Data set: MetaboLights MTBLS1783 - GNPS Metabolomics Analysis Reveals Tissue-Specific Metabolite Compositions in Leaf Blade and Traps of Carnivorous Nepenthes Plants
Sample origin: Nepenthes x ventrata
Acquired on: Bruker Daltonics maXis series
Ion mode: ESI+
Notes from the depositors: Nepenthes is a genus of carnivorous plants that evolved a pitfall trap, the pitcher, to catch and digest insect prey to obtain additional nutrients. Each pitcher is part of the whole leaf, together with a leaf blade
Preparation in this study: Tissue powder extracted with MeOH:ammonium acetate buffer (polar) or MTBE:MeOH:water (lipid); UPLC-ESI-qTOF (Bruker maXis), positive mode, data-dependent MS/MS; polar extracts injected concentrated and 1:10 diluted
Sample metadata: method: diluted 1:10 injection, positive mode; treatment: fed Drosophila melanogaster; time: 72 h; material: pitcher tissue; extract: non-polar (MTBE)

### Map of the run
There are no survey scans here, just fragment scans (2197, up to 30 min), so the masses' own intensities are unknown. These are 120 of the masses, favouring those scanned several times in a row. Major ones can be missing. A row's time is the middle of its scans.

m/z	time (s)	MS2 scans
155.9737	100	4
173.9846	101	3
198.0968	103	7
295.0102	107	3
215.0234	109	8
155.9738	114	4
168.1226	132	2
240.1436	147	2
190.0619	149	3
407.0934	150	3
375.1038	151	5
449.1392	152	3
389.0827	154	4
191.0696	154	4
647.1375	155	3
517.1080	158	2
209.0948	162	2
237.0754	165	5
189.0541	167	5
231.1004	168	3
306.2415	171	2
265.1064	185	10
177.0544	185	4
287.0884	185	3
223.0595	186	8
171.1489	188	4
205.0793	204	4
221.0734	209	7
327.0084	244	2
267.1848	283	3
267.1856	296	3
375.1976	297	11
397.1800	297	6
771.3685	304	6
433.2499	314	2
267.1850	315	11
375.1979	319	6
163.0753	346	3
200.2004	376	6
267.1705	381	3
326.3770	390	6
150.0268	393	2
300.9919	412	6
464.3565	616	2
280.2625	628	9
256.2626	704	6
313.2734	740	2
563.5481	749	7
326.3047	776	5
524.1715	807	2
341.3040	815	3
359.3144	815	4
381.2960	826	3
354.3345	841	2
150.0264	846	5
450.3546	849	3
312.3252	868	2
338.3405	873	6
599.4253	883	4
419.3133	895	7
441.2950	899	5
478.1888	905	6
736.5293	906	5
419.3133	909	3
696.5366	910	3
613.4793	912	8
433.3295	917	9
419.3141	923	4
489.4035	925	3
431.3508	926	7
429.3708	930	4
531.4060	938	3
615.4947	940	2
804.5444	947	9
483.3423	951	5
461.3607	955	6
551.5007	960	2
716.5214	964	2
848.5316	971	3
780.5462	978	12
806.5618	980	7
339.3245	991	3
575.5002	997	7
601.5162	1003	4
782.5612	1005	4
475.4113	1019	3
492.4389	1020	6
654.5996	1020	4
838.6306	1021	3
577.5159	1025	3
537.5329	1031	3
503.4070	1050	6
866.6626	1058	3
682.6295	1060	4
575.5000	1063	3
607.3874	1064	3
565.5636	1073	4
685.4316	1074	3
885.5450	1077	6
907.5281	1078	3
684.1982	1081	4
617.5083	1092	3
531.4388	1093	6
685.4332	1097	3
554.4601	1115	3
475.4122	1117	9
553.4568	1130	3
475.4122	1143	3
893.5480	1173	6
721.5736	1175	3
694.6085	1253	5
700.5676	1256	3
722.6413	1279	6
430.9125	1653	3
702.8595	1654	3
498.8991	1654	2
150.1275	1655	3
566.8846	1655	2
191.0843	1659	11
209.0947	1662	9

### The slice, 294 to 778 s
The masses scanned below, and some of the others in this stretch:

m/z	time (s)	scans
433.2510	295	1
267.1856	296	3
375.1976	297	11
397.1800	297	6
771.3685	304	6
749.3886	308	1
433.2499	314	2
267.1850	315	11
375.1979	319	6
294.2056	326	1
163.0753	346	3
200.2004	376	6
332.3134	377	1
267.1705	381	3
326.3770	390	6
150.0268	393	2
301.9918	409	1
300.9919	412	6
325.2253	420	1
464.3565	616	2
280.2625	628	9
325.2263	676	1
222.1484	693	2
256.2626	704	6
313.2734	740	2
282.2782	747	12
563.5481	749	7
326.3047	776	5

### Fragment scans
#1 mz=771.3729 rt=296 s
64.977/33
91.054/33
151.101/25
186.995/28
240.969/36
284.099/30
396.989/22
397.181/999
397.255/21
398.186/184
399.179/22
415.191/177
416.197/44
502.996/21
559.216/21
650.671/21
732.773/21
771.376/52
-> Ion formula probably C44H60NaO6S2+. Another ion of the same compound would help confirm this.

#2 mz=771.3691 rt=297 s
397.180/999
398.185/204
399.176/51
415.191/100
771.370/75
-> Ion formula probably C44H60NaO6S2+.

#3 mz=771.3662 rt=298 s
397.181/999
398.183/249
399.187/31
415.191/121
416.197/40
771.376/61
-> Ion formula probably C44H60NaO6S2+. Another ion of the same compound would help confirm this.

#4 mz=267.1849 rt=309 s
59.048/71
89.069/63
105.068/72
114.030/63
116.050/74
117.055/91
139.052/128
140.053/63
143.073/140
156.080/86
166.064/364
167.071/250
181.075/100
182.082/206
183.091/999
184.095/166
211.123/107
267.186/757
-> Likely formula C18H22N2 ([M+H]+, ion C18H23N2+). This scan alone may not settle the call.
Assigned peaks: 116.050 C8H6N+; 143.073 C10H9N+•; 156.080 C11H10N+; 166.064 C12H8N+; 181.075 C12H9N2+; 183.091 C12H11N2+; 211.123 C14H15N2+; 267.186 precursor

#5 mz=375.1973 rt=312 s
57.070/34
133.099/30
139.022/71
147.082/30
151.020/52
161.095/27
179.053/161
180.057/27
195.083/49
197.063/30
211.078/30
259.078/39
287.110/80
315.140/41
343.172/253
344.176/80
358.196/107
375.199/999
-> Reads as iron adduct ion (FeC18H38NOCl+).

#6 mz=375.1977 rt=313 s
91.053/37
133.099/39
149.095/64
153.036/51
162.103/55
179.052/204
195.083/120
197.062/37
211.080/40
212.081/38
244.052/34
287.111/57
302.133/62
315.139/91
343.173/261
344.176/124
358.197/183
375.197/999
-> Reads as iron adduct ion (FeC18H38NOCl+).

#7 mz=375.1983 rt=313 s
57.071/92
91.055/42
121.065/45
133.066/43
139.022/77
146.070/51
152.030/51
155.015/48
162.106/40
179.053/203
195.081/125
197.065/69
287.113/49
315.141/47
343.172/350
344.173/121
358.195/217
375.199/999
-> Reads as iron adduct ion (FeC18H38NOCl+).

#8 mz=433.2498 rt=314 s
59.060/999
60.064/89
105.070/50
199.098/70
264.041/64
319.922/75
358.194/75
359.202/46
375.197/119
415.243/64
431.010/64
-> Fragments with one fitting formula: 105.070 C8H9+, 59.060 C2H7N2+. Ranked ion formulas (unconfirmed): C24H37N2O3S+, score 0.48.

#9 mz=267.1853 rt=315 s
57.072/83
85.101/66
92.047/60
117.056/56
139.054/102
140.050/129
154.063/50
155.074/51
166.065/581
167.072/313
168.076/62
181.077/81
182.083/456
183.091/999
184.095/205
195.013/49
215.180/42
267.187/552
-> Ranked ion formulas (unconfirmed): C18H23N2+, score 0.74. Top candidate: [M+H]+ of C18H22N2. Assuming C18H23N2+: assigned product ions: 183.091 C12H11N2+, 166.065 C12H8N+, 140.050 C10H6N+, 139.054 C11H7+, 85.101 C6H13+.

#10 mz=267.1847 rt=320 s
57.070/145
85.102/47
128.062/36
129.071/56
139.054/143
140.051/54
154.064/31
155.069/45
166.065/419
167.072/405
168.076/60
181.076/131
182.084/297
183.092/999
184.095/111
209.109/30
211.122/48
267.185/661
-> Likely formula C18H22N2 ([M+H]+, ion C18H23N2+).
Assigned peaks: 57.070 C4H9+; 139.054 C11H7+; 166.065 C12H8N+; 167.072 C12H9N+•; 181.076 C12H9N2+; 182.084 C12H10N2+•; 183.092 C12H11N2+; 211.122 C14H15N2+; 267.185 precursor

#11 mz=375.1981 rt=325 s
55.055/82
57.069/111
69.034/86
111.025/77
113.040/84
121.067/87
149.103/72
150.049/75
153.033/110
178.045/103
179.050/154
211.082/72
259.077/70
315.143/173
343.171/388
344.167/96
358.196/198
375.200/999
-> Fragments with one fitting formula: 69.034 C4H5O+, 57.069 C4H9+, 55.055 C4H7+.

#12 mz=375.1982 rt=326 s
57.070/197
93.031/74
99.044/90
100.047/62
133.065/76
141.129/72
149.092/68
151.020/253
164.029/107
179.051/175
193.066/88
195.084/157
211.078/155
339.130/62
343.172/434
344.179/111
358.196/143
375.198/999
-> Mass differences fit CH4O to 343.172. Fragments with one fitting formula: 149.092 C5H13N2O3+, 99.044 C5H7O2+, 57.070 C4H9+.

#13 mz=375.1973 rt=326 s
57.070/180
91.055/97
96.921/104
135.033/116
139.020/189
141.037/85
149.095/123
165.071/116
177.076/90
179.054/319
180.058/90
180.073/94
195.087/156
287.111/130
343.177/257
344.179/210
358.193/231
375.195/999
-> Fragments with one fitting formula: 57.070 C4H9+.

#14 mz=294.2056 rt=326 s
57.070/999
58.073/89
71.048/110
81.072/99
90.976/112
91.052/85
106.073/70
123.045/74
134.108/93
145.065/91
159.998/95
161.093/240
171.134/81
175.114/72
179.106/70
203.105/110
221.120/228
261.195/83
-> Composition C17H28NO3+; not identified further.
Assigned peaks: 57.070 C4H9+; 71.048 C4H7O+; 145.065 C10H9O+; 179.106 C11H15O2+

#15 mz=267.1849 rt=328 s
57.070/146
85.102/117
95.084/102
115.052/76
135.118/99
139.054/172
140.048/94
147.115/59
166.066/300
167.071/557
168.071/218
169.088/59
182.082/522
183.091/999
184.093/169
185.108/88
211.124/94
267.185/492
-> Likely formula C18H22N2 ([M+H]+, ion C18H23N2+). This scan alone may not settle the call.
Assigned peaks: 57.070 C4H9+; 85.102 C6H13+; 95.084 C7H11+; 139.054 C11H7+; 140.048 C10H6N+; 182.082 C12H10N2+•; 183.091 C12H11N2+; 267.185 precursor

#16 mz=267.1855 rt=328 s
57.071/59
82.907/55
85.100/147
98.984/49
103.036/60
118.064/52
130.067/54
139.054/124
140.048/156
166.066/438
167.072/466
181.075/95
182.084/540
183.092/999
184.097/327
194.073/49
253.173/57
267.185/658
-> Likely formula C18H22N2 ([M+H]+, ion C18H23N2+). This scan alone may not settle the call.
Assigned peaks: 85.100 C6H13+; 118.064 C8H8N+; 139.054 C11H7+; 167.072 C12H9N+•; 181.075 C12H9N2+; 182.084 C12H10N2+•; 183.092 C12H11N2+; 267.185 precursor

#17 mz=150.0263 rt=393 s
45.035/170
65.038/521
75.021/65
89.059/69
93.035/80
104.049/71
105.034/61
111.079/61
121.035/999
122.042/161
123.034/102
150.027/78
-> Unassigned.

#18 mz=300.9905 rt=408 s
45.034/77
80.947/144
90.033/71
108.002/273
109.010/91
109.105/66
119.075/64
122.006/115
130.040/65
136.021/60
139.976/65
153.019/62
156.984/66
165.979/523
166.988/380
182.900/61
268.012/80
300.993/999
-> Ion formula probably C14H9N2S3+. This scan alone may not settle the call.

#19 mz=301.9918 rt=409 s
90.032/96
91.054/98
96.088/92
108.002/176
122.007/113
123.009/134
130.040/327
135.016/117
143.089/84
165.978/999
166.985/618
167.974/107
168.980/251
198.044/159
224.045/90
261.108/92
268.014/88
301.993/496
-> Fragments with one fitting formula: 91.054 C7H7+.

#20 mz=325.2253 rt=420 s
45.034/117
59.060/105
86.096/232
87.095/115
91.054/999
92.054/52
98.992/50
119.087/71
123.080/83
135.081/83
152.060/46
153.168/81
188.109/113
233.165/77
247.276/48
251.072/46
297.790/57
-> Composition C21H29N2O+; not identified further.
Assigned peaks: 45.034 C2H5O+; 59.060 C2H7N2+; 86.096 C5H12N+; 91.054 C7H7+; 123.080 C8H11O+; 135.081 C9H11O+; 233.165 C14H21N2O+

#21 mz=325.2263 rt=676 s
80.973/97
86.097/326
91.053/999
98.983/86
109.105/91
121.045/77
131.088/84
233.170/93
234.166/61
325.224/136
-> Tentatively Denatonium, CC[N+](CC)(CC(=O)Nc1c(C)cccc1C)Cc1ccccc1 (C21H29N2O, [M]+). This spectrum alone may not be enough to confirm it.
Assigned peaks: 86.097 C5H12N+; 91.053 C7H7+; 325.224 precursor
Candidates for C21H29N2O [M]+, with the chance of each: Denatonium, CC[N+](CC)(CC(=O)Nc1c(C)cccc1C)Cc1ccccc1: 57%; other: 43%

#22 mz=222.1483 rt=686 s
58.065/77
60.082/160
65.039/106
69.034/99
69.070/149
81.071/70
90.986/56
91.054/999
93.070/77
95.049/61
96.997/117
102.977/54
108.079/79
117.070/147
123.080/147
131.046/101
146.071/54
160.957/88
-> Composition C13H20NO2+; not identified further.
Assigned peaks: 58.065 C3H8N+; 60.082 C3H10N+; 65.039 C5H5+; 69.070 C5H9+; 91.054 C7H7+; 93.070 C7H9+; 95.049 C6H7O+; 117.070 C9H9+; 123.080 C8H11O+

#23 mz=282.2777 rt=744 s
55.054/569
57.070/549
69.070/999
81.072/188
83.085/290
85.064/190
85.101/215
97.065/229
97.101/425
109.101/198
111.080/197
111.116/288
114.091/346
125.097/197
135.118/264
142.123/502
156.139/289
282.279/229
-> Likely formula C18H35NO ([M+H]+, ion C18H36NO+). Likely class: Fatty Acyls.
Assigned peaks: 55.054 C4H7+; 57.070 C4H9+; 69.070 C5H9+; 83.085 C6H11+; 85.064 C5H9O+; 85.101 C6H13+; 97.065 C6H9O+; 97.101 C7H13+; 109.101 C8H13+; 111.080 C7H11O+; 111.116 C8H15+; 114.091 C6H12NO+; 142.123 C8H16NO+; 156.139 C9H18NO+; 282.279 precursor

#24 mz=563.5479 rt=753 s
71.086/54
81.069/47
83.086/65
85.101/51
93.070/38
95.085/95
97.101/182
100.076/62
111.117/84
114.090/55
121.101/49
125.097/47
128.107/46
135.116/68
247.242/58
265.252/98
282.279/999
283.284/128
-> Appears at about the same time as scan 23, and together they fit one molecule, C18H35NO, as [M+H]+ there and [2M+H]+ here. The ion is then C36H71N2O2+.
Assigned peaks: 71.086 C5H11+; 81.069 C6H9+; 83.086 C6H11+; 85.101 C6H13+; 95.085 C7H11+; 97.101 C7H13+; 100.076 C5H10NO+; 111.117 C8H15+; 114.090 C6H12NO+; 121.101 C9H13+; 128.107 C7H14NO+; 135.116 C10H15+; 247.242 C18H31+; 265.252 C18H33O+; 282.279 C18H36NO+

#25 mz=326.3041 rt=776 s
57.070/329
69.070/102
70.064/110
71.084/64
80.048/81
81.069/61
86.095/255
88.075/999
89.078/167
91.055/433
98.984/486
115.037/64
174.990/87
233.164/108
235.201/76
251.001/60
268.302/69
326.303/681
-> Likely formula C20H39NO2 ([M+H]+, ion C20H40NO2+).
Assigned peaks: 57.070 C4H9+; 69.070 C5H9+; 70.064 C4H8N+; 81.069 C6H9+; 88.075 C4H10NO+; 91.055 C7H7+; 326.303 precursor

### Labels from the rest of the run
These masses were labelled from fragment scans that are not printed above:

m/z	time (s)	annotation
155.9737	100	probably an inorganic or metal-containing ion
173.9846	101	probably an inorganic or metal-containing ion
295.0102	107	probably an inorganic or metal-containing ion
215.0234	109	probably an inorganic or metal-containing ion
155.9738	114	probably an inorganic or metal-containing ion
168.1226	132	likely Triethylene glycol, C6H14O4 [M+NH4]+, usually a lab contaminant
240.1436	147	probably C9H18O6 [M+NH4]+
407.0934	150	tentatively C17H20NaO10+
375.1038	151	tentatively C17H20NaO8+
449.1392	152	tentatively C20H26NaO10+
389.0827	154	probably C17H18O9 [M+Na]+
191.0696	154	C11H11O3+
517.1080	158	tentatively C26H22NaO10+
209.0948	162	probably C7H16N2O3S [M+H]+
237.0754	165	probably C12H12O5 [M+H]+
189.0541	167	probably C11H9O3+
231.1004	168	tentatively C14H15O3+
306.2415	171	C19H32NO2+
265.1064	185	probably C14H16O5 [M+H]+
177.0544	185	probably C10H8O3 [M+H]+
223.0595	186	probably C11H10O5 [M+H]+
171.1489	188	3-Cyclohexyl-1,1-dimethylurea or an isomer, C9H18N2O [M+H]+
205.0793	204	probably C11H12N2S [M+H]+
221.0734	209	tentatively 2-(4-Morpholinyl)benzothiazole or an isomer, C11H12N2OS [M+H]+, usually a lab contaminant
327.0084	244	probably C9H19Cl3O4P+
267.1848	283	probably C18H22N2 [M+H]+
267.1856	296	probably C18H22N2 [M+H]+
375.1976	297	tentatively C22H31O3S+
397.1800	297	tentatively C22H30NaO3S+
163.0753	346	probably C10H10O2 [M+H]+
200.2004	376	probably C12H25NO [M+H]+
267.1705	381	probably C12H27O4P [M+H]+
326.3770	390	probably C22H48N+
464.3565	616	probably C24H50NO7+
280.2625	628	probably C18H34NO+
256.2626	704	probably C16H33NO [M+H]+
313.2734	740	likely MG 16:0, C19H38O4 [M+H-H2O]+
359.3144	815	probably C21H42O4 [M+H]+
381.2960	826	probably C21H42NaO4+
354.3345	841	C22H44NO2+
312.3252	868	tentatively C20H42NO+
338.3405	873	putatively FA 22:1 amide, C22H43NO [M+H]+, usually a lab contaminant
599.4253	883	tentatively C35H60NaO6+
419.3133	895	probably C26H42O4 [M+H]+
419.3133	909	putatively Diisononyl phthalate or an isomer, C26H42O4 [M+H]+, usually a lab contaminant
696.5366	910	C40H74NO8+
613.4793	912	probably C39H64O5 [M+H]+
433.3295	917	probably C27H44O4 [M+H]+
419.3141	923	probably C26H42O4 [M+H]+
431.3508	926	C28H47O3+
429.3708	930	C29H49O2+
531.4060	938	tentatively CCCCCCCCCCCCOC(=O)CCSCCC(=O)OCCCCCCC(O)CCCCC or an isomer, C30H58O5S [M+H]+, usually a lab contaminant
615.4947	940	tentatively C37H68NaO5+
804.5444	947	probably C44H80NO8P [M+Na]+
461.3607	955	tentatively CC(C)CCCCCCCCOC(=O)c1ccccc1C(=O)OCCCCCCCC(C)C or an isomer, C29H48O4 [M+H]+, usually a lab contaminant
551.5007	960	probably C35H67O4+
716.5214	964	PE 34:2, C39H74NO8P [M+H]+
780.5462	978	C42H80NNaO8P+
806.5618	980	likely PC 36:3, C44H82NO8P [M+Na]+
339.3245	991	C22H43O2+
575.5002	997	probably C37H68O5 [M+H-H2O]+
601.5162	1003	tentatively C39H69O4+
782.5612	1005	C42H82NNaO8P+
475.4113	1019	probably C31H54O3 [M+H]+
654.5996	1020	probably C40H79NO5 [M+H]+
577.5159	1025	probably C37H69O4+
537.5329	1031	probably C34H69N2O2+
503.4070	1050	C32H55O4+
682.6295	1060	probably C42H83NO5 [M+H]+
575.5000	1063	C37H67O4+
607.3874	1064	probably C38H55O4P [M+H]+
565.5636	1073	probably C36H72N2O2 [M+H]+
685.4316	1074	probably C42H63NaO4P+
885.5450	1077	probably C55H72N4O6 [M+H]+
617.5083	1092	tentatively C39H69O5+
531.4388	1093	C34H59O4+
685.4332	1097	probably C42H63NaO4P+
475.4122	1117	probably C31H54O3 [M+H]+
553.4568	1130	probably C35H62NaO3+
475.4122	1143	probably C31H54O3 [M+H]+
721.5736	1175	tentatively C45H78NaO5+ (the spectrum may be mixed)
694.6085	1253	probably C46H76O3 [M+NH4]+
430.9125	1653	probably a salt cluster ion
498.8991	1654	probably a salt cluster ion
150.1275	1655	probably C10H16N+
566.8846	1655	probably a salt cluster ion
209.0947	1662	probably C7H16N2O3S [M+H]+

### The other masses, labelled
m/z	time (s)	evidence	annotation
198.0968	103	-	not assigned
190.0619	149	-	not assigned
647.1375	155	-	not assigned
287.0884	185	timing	probably [M+Na]+ of the molecule that gives 265.1064 (C14H16O5)
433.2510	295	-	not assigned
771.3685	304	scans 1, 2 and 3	tentatively C44H60NaO6S2+
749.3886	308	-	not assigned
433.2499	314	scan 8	not assigned
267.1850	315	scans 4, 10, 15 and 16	probably C18H22N2 [M+H]+
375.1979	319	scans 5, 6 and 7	probably an iron adduct ion
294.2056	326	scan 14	C17H28NO3+
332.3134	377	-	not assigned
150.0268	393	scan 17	not assigned
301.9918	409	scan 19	not assigned
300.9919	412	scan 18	tentatively C14H9N2S3+
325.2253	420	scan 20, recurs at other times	C21H29N2O+ (perhaps background, or a peak's tail)
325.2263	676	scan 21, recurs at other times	tentatively Denatonium, C21H29N2O [M]+, usually a lab contaminant (perhaps background, or a peak's tail)
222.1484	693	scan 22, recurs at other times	C13H20NO2+ (perhaps background, or a peak's tail)
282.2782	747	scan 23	probably C18H35NO [M+H]+
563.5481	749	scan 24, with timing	probably [2M+H]+ of the molecule that gives 282.2782 (C18H35NO)
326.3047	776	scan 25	probably C20H39NO2 [M+H]+
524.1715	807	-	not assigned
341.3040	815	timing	probably [M+H-H2O]+ of the molecule that gives 359.3144 (C21H42O4)
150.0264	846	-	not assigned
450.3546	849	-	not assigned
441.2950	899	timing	probably [M+Na]+ of the molecule that gives 419.3133 (C26H42O4)
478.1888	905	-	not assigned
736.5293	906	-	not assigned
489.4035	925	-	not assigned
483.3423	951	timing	probably [M+Na]+ of the molecule that gives 461.3607 (C29H48O4), usually a lab contaminant
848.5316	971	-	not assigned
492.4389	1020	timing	probably [M+NH4]+ of the molecule that gives 475.4113 (C31H54O3)
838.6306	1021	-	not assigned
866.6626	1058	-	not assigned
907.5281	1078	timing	probably [M+Na]+ of the molecule that gives 885.5450 (C55H72N4O6)
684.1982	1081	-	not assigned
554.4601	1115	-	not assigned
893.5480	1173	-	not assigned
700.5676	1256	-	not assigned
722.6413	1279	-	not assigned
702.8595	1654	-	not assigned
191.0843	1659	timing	probably [M+H-H2O]+ of the molecule that gives 209.0947 (C7H16N2O3S)

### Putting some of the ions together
- At 185 s, 2 masses probably come from one molecule, C14H16O5: 265.1064 [M+H]+ and 287.0884 [M+Na]+.
- At 747 s, 2 masses probably come from one molecule, C18H35NO: 282.2782 [M+H]+ and 563.5481 [2M+H]+.
- At 815 s, 2 masses probably come from one molecule, C21H42O4: 359.3144 [M+H]+ and 341.3040 [M+H-H2O]+.
- At 895 s, 2 masses probably come from one molecule, C26H42O4: 419.3133 [M+H]+ and 441.2950 [M+Na]+.
- At 955 s, 2 masses probably come from one molecule, tentatively CC(C)CCCCCCCCOC(=O)c1ccccc1C(=O)OCCCCCCCC(C)C or an isomer (C29H48O4), usually a lab contaminant: 461.3607 [M+H]+ and 483.3423 [M+Na]+.
- At 1019 s, 2 masses probably come from one molecule, C31H54O3: 475.4113 [M+H]+ and 492.4389 [M+NH4]+.
- At 1077 s, 2 masses probably come from one molecule, C55H72N4O6: 885.5450 [M+H]+ and 907.5281 [M+Na]+.
- At 1662 s, 2 masses probably come from one molecule, C7H16N2O3S: 209.0947 [M+H]+ and 191.0843 [M+H-H2O]+.